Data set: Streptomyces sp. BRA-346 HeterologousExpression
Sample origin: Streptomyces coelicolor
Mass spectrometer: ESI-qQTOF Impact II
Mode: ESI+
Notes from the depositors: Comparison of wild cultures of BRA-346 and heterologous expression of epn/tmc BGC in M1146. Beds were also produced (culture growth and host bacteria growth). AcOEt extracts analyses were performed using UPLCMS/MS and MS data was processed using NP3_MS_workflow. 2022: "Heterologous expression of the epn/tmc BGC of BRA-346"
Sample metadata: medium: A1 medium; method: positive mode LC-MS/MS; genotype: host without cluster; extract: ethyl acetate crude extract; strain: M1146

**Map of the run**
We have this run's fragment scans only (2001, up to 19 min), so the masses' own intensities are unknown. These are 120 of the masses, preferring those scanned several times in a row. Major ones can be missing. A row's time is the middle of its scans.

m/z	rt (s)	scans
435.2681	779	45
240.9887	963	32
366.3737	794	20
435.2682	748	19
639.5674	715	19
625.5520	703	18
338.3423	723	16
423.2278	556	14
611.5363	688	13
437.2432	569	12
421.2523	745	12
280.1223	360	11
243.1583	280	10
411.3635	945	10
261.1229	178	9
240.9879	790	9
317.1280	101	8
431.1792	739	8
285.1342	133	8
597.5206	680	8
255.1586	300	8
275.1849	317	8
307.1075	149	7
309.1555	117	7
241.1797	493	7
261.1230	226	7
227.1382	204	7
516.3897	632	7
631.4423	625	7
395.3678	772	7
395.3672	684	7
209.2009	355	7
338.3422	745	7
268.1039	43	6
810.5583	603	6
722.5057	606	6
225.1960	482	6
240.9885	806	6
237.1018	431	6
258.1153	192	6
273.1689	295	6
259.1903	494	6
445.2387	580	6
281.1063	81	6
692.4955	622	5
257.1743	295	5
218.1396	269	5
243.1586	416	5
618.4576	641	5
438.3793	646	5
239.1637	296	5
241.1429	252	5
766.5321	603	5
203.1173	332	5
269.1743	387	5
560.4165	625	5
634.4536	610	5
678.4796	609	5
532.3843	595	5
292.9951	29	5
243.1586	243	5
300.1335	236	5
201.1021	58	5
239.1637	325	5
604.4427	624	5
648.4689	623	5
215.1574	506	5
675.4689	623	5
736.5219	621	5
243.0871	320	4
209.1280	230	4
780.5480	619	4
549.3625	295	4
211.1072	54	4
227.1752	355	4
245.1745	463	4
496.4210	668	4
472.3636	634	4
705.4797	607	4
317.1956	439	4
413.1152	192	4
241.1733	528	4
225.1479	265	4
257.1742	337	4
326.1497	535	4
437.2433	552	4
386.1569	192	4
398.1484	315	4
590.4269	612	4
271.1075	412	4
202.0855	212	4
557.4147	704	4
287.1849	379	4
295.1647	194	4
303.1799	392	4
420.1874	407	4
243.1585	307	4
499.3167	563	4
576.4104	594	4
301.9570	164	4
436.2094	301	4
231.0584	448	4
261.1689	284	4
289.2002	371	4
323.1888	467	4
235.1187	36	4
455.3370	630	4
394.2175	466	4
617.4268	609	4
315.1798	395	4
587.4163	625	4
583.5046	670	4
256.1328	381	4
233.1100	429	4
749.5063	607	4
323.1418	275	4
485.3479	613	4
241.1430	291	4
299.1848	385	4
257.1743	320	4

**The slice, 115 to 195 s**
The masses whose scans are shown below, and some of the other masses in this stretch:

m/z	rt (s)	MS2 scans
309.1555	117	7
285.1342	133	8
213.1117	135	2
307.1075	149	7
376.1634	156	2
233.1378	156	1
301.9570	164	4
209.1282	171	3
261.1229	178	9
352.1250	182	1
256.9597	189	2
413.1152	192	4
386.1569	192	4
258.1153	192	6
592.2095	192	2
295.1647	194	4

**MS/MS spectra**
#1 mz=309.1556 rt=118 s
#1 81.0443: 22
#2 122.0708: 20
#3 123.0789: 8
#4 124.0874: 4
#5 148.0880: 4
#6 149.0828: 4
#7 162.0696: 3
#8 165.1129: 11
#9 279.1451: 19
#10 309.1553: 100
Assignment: Best ion formula, uncertain: C14H21N4O4+.
Peak assignments: m/z 81.0443 C4H5N2+; m/z 122.0708 C6H8N3+; m/z 123.0789 C6H9N3+•; m/z 124.0874 C6H10N3+; m/z 148.0880 C10H12O+•; m/z 149.0828 C7H9N4+; m/z 279.1451 C13H19N4O3+ (CH2O lost); m/z 309.1553 C14H21N4O4+ precursor

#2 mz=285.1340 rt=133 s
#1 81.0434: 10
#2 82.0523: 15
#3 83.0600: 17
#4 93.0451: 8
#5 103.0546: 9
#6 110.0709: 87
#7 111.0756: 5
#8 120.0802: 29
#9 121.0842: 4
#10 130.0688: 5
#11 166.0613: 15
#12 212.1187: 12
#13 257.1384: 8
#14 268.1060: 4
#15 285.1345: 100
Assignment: Likely CYCLO(-HIS-PHE), O=C1NC(Cc2cnc[nH]2)C(=O)NC1Cc1ccccc1 or a close isomer (C15H16N4O2, [M+H]+).
Peak assignments: m/z 83.0600 C4H7N2+; m/z 93.0451 C5H5N2+; m/z 103.0546 C8H7+; m/z 110.0709 C5H8N3+; m/z 120.0802 C8H10N+; m/z 166.0613 C7H8N3O2+; m/z 212.1187 C13H14N3+ (C2H3NO2 lost); m/z 285.1345 C15H17N4O2+ precursor

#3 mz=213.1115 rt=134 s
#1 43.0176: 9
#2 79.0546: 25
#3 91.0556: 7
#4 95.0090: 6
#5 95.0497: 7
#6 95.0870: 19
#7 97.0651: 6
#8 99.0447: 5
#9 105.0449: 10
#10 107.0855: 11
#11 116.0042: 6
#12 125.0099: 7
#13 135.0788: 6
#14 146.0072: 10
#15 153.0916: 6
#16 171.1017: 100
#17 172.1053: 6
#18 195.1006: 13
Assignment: Likely formula C11H16O4 ([M+H]+, ion C11H17O4+).
Peak assignments: m/z 43.0176 C2H3O+; m/z 79.0546 C6H7+; m/z 95.0497 C6H7O+; m/z 97.0651 C6H9O+; m/z 99.0447 C5H7O2+; m/z 107.0855 C8H11+; m/z 153.0916 C9H13O2+ (C2H4O2 lost); m/z 171.1017 C9H15O3+ (C2H2O lost)
Chance of each structure for C11H16O4 [M+H]+: 0.06 Pregaliellactone E, CCCC1=CC(CCOC(C)=O)OC1=O; 0.04 (4,5-dimethyl-7-oxo-6-oxabicyclo[3.2.1]octan-4-yl) acetate, CC(=O)OC1(C)CCC2CC1(C)OC2=O; 0.90 none of these

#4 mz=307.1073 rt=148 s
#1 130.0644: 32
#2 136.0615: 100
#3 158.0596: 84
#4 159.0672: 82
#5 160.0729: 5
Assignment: Best ion formula, uncertain: C18H15N2O3+.
Peak assignments: m/z 130.0644 C9H8N+; m/z 158.0596 C10H8NO+; m/z 159.0672 C10H9NO+•

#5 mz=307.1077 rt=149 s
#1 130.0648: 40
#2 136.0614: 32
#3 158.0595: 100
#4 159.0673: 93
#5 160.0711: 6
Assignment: Best ion formula, uncertain: C18H15N2O3+.
Peak assignments: m/z 130.0648 C9H8N+; m/z 158.0595 C10H8NO+; m/z 159.0673 C10H9NO+•

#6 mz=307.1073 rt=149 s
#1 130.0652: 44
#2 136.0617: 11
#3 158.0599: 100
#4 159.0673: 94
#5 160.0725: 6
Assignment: Best ion formula, uncertain: C18H15N2O3+.
Peak assignments: m/z 130.0652 C9H8N+; m/z 158.0599 C10H8NO+; m/z 159.0673 C10H9NO+•

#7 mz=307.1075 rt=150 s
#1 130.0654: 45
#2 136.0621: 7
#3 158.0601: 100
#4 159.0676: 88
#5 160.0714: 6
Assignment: Best ion formula, uncertain: C18H15N2O3+.
Peak assignments: m/z 130.0654 C9H8N+; m/z 158.0601 C10H8NO+; m/z 159.0676 C10H9NO+•

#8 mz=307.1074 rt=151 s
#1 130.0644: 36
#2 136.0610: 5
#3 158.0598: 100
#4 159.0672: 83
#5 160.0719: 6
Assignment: Best ion formula, uncertain: C18H15N2O3+.
Peak assignments: m/z 130.0644 C9H8N+; m/z 158.0598 C10H8NO+; m/z 159.0672 C10H9NO+•

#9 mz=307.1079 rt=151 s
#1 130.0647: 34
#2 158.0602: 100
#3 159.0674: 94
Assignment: Best ion formula, uncertain: C18H15N2O3+.
Peak assignments: m/z 130.0647 C9H8N+; m/z 158.0602 C10H8NO+; m/z 159.0674 C10H9NO+•

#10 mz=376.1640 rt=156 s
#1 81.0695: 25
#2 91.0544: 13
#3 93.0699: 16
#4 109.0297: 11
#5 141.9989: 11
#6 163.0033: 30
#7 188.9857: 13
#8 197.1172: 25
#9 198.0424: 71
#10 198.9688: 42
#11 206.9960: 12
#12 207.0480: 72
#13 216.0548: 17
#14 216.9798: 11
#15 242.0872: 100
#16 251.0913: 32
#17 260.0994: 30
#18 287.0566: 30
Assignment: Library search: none. No formula scored well. Fragments with one fitting formula: 93.0699 C7H9+, 91.0544 C7H7+, 81.0695 C6H9+.

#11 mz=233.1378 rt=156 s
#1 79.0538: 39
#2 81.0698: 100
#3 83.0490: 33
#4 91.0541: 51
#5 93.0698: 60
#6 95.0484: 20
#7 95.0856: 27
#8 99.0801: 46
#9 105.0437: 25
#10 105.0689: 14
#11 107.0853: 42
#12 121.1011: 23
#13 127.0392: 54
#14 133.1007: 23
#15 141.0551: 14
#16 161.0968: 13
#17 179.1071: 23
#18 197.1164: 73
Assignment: Likely formula C11H20O5 ([M+H]+, ion C11H21O5+).
Peak assignments: m/z 79.0538 C6H7+; m/z 81.0698 C6H9+; m/z 83.0490 C5H7O+; m/z 91.0541 C7H7+; m/z 93.0698 C7H9+; m/z 95.0484 C6H7O+; m/z 95.0856 C7H11+; m/z 99.0801 C6H11O+; m/z 105.0689 C8H9+; m/z 107.0853 C8H11+; m/z 121.1011 C9H13+; m/z 127.0392 C6H7O3+; m/z 133.1007 C10H13+; m/z 161.0968 C11H13O+; m/z 179.1071 C11H15O2+ (3 H2O lost); m/z 197.1164 C11H17O3+ (2 H2O lost)

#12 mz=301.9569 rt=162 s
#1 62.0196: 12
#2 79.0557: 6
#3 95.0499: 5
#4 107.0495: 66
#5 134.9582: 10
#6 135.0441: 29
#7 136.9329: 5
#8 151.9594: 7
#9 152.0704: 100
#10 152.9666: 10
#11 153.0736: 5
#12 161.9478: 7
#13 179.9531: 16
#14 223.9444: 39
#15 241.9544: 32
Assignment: Reads as inorganic or metal-containing ion. This scan alone may not settle the call.

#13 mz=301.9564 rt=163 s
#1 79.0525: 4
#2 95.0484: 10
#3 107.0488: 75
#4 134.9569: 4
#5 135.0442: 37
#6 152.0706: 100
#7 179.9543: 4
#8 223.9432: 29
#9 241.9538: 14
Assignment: Reads as inorganic or metal-containing ion. This scan alone may not settle the call.

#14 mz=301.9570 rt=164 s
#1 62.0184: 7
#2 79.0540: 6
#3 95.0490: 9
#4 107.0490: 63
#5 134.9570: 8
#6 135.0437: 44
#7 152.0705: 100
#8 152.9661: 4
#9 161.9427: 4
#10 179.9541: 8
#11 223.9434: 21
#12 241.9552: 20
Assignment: Reads as inorganic or metal-containing ion. This scan alone may not settle the call.

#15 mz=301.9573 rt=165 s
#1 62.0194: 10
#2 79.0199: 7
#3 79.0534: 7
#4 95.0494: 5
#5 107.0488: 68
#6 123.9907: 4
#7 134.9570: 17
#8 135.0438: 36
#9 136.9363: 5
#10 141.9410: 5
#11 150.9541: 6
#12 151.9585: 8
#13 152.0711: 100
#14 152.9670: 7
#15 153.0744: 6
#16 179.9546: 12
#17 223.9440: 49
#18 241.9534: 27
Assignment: Reads as inorganic or metal-containing ion. This scan alone may not settle the call.

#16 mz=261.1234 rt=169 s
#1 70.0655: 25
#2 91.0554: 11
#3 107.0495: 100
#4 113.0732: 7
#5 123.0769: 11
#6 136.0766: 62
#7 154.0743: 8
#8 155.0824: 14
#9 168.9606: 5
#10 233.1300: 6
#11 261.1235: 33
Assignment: [M+H]+ of C14H16N2O3; a weak lead is cyclo(tyrosyl-prolyl), O=C1NC(Cc2ccc(O)cc2)C(=O)N2CCCC12 or something close to it. This spectrum alone may not be enough to confirm it.
Peak assignments: m/z 70.0655 C4H8N+; m/z 107.0495 C7H7O+; m/z 123.0769 C3H11N2O3+; m/z 136.0766 C8H10NO+; m/z 155.0824 C7H11N2O2+; m/z 261.1235 C14H17N2O3+ precursor

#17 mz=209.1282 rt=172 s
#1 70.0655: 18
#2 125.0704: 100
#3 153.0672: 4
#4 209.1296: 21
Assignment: Composition C11H17N2O2+; not identified further.
Peak assignments: m/z 70.0655 C4H8N+; m/z 125.0704 C6H9N2O+ (C5H8O lost); m/z 209.1296 C11H17N2O2+ precursor

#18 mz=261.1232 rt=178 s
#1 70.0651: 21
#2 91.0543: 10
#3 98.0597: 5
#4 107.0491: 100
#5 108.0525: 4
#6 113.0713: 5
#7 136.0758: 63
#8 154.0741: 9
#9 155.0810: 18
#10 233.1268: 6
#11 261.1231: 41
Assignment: cyclo(tyrosyl-prolyl), C14H16N2O3, [M+H]+, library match (level 2). SMILES O=C1C(Cc2ccc(O)cc2)N=C(O)C2CCCN12.
Peak assignments: m/z 70.0651 C4H8N+ pyrrolinium (proline/pyrrolidine immonium); m/z 91.0543 C7H7+ benzyl/tropylium; m/z 98.0597 C5H8NO+; m/z 107.0491 C7H7O+ hydroxybenzyl; m/z 113.0713 C5H9N2O+; m/z 136.0758 C8H10NO+ tyrosine immonium; m/z 155.0810 C7H11N2O2+ from *C1N=C(O)C2CCCN2C1=O; m/z 261.1231 C14H17N2O3+ precursor

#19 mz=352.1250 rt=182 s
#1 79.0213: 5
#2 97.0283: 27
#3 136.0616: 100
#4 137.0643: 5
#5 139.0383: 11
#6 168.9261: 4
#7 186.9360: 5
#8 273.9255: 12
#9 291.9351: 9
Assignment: [M+H]+ of C14H17N5O6; a weak lead is CC(=O)OCC1OC(n2cnc3c(N)ncnc32)C(O)C1OC(C)=O or something close to it.
Peak assignments: m/z 97.0283 C5H5O2+; m/z 136.0616 C5H6N5+; m/z 139.0383 C7H7O3+
Chance of each structure for C14H17N5O6 [M+H]+: 0.06 CC(=O)OCC1OC(n2cnc3c(N)ncnc32)C(O)C1OC(C)=O; 0.05 CC(=O)OC1C(CO)OC(n2cnc3c(N)ncnc32)C1OC(C)=O; 0.04 CC(=O)OCC1OC(n2cnc3c(N)ncnc32)C(OC(C)=O)C1O; 0.85 none of these

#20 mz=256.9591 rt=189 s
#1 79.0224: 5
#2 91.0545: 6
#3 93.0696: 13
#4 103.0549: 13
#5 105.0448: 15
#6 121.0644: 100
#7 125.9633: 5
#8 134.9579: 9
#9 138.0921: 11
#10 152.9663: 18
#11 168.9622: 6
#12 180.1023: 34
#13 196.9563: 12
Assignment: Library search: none. No formula scored well.

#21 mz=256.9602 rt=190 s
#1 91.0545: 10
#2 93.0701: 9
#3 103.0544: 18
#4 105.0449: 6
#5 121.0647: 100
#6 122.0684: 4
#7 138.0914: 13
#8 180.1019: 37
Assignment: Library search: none. No formula scored well.

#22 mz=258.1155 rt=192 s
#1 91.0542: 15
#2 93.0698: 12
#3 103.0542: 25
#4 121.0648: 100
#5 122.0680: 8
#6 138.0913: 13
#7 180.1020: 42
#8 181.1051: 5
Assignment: Composition C12H20NO3S+; not identified further.
Peak assignments: m/z 91.0542 C7H7+; m/z 93.0698 C7H9+; m/z 103.0542 C8H7+; m/z 121.0648 C8H9O+; m/z 138.0913 C8H12NO+; m/z 180.1020 C10H14NO2+ (C2H6OS lost)

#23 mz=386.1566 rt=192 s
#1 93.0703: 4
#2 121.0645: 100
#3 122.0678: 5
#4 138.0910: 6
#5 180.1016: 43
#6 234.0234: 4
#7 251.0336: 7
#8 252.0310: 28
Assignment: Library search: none. No formula scored well. Fragments with one fitting formula: 121.0645 C8H9O+.

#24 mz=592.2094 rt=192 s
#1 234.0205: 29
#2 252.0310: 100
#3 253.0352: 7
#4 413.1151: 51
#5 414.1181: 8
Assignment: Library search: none. No formula scored well.

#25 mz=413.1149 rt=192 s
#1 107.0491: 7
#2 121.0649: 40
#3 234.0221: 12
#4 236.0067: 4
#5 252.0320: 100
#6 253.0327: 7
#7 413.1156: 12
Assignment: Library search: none. No formula scored well. Fragments with one fitting formula: 121.0649 C8H9O+, 107.0491 C7H7O+.

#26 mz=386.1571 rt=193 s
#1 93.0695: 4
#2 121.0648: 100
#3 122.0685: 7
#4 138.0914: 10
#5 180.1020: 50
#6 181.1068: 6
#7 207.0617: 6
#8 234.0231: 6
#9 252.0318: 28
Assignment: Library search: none. No formula scored well. Fragments with one fitting formula: 138.0914 C8H12NO+, 121.0648 C8H9O+.

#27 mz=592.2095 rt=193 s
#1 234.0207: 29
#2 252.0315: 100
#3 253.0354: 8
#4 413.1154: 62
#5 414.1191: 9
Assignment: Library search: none. No formula scored well.

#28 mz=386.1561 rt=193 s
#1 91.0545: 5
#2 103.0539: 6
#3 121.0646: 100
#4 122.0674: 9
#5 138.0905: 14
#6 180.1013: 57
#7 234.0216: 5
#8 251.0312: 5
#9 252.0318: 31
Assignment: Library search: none. No formula scored well. Fragments with one fitting formula: 121.0646 C8H9O+, 103.0539 C8H7+, 91.0545 C7H7+.

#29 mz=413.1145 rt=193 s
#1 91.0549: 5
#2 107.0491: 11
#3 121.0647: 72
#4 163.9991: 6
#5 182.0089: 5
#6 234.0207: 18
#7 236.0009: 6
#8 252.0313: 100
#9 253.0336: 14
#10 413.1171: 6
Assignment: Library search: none. No formula scored well. Fragments with one fitting formula: 121.0647 C8H9O+, 107.0491 C7H7O+.

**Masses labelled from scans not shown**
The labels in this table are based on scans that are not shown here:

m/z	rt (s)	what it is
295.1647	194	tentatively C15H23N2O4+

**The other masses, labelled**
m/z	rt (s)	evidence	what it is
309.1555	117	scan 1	tentatively C14H21N4O4+
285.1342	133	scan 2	likely CYCLO(-HIS-PHE) or an isomer, C15H16N4O2 [M+H]+
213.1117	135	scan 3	probably C11H16O4 [M+H]+
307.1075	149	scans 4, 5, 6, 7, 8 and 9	tentatively C18H15N2O3+
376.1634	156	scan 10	unlabelled
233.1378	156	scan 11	probably C11H20O5 [M+H]+
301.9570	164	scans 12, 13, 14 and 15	probably an inorganic or metal-containing ion
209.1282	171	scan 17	C11H17N2O2+
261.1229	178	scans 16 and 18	putatively cyclo(tyrosyl-prolyl), C14H16N2O3 [M+H]+
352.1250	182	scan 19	tentatively CC(=O)OCC1OC(n2cnc3c(N)ncnc32)C(O)C1OC(C)=O or an isomer, C14H17N5O6 [M+H]+
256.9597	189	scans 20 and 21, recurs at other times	unlabelled (perhaps background, or a peak's tail)
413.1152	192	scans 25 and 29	unlabelled
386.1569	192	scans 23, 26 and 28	unlabelled
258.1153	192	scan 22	C12H20NO3S+
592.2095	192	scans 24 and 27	unlabelled